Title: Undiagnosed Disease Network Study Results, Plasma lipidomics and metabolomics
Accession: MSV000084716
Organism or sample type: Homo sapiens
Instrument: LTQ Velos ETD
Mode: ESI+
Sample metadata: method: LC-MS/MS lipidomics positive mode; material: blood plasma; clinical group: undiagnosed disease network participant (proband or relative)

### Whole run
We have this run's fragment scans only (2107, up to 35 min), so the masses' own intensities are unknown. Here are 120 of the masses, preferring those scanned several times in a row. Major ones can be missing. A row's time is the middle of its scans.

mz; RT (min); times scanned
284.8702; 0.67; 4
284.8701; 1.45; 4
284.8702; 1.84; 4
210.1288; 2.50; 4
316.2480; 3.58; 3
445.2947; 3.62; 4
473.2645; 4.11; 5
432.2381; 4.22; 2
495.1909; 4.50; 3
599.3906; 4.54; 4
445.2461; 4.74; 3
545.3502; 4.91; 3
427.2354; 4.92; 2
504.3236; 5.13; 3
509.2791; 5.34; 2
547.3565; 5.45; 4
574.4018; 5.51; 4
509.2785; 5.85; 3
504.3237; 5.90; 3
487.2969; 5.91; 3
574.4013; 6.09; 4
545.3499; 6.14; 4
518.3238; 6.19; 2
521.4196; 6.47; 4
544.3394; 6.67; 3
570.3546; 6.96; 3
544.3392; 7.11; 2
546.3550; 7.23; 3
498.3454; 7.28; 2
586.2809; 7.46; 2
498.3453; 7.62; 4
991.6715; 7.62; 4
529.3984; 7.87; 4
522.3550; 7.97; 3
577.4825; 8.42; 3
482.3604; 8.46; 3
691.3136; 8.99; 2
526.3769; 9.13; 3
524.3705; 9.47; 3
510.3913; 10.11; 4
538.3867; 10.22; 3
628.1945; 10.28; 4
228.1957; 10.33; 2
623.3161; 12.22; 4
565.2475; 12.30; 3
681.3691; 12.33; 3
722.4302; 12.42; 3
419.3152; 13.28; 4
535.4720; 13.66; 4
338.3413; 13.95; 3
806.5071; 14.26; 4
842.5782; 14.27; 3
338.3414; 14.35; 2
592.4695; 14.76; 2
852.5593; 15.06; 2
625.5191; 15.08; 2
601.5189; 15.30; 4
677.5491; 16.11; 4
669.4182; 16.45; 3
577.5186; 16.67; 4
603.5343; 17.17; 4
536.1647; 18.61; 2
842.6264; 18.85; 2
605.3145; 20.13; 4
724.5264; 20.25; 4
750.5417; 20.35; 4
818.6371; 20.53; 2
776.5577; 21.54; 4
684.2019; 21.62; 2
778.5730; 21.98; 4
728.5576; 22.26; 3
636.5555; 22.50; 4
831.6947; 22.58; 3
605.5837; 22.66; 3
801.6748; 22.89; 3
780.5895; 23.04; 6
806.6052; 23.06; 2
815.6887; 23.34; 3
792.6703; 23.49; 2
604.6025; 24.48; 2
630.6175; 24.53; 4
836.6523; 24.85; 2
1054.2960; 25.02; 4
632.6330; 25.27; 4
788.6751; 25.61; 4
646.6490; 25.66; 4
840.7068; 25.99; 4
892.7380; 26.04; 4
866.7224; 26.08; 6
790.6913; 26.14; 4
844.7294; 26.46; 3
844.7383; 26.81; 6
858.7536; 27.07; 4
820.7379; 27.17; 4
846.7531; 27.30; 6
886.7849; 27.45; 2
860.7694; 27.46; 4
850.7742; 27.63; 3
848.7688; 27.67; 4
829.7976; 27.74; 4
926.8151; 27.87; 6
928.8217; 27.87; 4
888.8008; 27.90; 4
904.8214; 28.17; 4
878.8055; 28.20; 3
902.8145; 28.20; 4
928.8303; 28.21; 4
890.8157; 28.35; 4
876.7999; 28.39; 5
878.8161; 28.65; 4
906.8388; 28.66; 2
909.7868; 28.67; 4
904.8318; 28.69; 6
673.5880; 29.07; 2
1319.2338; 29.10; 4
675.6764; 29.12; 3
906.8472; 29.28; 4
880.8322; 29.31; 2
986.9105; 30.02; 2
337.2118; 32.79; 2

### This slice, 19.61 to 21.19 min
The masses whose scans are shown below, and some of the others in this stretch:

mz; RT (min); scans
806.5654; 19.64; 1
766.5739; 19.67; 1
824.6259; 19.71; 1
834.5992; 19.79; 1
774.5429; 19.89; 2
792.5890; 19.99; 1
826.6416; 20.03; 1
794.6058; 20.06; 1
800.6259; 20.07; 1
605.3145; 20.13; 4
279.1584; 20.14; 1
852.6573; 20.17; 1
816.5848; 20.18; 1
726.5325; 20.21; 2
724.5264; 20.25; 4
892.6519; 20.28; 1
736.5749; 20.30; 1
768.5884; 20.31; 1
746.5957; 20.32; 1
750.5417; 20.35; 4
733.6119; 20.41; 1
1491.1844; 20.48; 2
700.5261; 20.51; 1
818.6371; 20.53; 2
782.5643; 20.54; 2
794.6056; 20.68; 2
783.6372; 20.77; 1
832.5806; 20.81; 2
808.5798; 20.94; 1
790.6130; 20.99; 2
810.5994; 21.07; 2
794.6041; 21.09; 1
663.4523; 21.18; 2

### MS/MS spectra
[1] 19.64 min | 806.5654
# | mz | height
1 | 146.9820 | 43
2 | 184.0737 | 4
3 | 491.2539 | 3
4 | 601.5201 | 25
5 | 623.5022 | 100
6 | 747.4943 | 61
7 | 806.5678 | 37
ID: Probably PC 36:3, C44H82NO8P, as [M+Na]+. Estimated probability 0.83.
Fragment ions:
- 806.5678 C44H82NNaO8P+ precursor
- 747.4943 C41H73NaO8P+ (loss of C3H9N)
- 601.5201 C39H69O4+
- 146.9820 C2H5NaO4P+

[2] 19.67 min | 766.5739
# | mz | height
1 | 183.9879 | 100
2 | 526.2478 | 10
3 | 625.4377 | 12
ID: Ion formula probably C44H81NO7P+. A better scan would help confirm this.

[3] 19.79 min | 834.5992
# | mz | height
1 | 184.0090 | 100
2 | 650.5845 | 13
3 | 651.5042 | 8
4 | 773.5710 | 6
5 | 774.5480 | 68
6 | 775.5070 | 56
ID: Ion formula probably C48H85NO8P+. A better scan would help confirm this.

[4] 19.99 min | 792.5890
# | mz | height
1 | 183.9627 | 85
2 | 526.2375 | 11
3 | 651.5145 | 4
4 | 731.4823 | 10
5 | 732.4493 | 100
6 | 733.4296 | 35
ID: Ion formula probably C46H83NO7P+. Some main peaks are unassigned, so the spectrum may be mixed.

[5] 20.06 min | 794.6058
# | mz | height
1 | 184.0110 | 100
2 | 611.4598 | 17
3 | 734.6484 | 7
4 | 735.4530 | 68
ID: Composition C46H85NO7P+; not identified further. A better scan would help confirm this. Some main peaks are unassigned, so the spectrum may be mixed.

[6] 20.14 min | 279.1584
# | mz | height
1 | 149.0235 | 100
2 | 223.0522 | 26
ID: [M+H]+ of C16H22O4; a weak lead is Dibutyl phthalate, CCCCOC(=O)c1ccccc1C(=O)OCCCC or something close to it. Estimated probability 0.60. Likely class: Benzene and substituted derivatives.
Fragment ions:
- 149.0235 C8H5O3+

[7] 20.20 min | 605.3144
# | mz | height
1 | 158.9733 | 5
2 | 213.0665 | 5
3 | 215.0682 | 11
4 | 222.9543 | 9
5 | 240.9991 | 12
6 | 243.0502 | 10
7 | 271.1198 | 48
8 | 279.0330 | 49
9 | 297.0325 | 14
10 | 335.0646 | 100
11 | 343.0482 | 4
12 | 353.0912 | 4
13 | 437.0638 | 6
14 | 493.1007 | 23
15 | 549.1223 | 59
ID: Composition C33H51O6P2+; not identified further. A better scan would help confirm this.

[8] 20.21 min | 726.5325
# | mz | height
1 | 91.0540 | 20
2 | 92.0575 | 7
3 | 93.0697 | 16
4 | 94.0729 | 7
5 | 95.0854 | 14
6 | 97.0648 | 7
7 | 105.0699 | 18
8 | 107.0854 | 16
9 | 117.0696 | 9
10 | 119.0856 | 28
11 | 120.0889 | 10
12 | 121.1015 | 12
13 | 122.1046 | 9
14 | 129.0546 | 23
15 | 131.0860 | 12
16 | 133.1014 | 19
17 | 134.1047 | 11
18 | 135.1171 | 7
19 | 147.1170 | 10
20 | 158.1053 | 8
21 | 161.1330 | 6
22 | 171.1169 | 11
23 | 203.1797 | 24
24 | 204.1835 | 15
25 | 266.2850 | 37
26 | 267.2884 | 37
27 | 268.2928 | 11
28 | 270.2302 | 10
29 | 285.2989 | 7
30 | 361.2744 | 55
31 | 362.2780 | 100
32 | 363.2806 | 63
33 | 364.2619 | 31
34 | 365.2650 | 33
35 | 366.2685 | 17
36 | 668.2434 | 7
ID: Fragments with one fitting formula: 171.1169 C13H15+, 161.1330 C12H17+, 147.1170 C11H15+, 135.1171 C10H15+, 133.1014 C10H13+, 131.0860 C10H11+, 129.0546 C6H9O3+, 121.1015 C9H13+, 119.0856 C9H11+, 117.0696 C9H9+, 107.0854 C8H11+, 105.0699 C8H9+, 97.0648 C6H9O+, 95.0854 C7H11+, 93.0697 C7H9+, 91.0540 C7H7+. Commonly read as 91.0540 (benzyl or tropylium), though other structures fit.

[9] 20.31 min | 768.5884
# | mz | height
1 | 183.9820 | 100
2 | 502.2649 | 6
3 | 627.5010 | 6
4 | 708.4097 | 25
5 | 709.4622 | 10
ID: Ion formula probably C44H83NO7P+. A better scan would help confirm this. Some main peaks are unassigned, so the spectrum may be mixed.

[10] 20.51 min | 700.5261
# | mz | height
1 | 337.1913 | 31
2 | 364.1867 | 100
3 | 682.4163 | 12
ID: Ion formula probably C39H75NO7P+. A better scan would help confirm this.

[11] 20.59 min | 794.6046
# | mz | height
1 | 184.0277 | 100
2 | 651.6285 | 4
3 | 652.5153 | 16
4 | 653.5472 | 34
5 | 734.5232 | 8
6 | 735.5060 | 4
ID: Ion formula probably C46H85NO7P+. Estimated probability 0.85.
Fragment ions:
- 653.5472 C36H78O7P+
- 184.0277 C8H9O3P+•

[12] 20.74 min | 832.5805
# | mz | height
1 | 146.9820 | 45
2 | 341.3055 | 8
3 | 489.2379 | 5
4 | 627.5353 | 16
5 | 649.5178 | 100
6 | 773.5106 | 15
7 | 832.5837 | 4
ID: A weak lead: PC 38:4, C46H84NO8P, [M+Na]+. Estimated probability 0.50.
Fragment ions:
- 832.5837 C46H84NNaO8P+ precursor
- 773.5106 C43H75NaO8P+ (loss of C3H9N)
- 627.5353 C41H71O4+
- 489.2379 C25H39NaO6P+
- 341.3055 C21H41O3+
- 146.9820 C2H5NaO4P+

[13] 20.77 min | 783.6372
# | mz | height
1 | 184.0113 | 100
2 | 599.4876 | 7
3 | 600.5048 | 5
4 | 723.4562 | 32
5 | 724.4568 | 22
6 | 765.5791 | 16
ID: Ion formula probably C45H88N2O6P+. A better scan would help confirm this.

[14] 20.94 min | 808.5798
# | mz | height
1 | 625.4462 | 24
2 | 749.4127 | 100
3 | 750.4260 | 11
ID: Ion formula probably C44H84NNaO8P+. A better scan would help confirm this. Some main peaks are unassigned, so the spectrum may be mixed.

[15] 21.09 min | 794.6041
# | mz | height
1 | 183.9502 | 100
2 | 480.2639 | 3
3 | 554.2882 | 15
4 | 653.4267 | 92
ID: Ion formula probably C46H85NO7P+. A better scan would help confirm this. Some main peaks are unassigned, so the spectrum may be mixed.

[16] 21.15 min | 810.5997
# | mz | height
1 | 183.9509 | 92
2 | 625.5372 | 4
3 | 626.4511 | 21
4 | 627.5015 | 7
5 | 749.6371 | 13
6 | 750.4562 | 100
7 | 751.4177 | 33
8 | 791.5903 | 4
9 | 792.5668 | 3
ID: Ion formula probably C46H85NO8P+. Some main peaks are unassigned, so the spectrum may be mixed.

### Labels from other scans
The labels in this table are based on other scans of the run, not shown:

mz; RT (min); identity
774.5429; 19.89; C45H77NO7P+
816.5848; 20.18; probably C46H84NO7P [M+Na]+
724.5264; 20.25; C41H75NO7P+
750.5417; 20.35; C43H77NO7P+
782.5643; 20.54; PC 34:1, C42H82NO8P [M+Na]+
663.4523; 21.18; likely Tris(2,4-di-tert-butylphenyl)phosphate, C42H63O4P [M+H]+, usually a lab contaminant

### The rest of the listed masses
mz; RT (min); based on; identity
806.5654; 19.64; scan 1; likely PC 36:3, C44H82NO8P [M+Na]+
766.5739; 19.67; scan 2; tentatively C44H81NO7P+
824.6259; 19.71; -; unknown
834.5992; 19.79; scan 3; tentatively C48H85NO8P+
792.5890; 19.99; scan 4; tentatively C46H83NO7P+ (the spectrum may be mixed)
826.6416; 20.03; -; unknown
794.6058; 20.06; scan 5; probably C46H85NO7P+ (the spectrum may be mixed)
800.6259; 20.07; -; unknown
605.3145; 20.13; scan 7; probably C33H51O6P2+
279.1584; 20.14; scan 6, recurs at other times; tentatively Dibutyl phthalate or an isomer, C16H22O4 [M+H]+, usually a lab contaminant (perhaps background, or a peak's tail)
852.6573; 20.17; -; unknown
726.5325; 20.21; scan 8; unknown
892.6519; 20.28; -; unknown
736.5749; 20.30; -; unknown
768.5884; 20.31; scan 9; tentatively C44H83NO7P+ (the spectrum may be mixed)
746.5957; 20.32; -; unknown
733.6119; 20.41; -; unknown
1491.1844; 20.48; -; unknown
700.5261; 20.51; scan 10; tentatively C39H75NO7P+
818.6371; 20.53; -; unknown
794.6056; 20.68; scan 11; tentatively C46H85NO7P+
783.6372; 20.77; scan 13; tentatively C45H88N2O6P+
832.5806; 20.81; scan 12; tentatively PC 38:4, C46H84NO8P [M+Na]+
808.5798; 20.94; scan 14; tentatively C44H84NNaO8P+ (the spectrum may be mixed)
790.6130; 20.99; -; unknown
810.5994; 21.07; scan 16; tentatively C46H85NO8P+ (the spectrum may be mixed)
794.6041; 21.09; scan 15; tentatively C46H85NO7P+ (the spectrum may be mixed)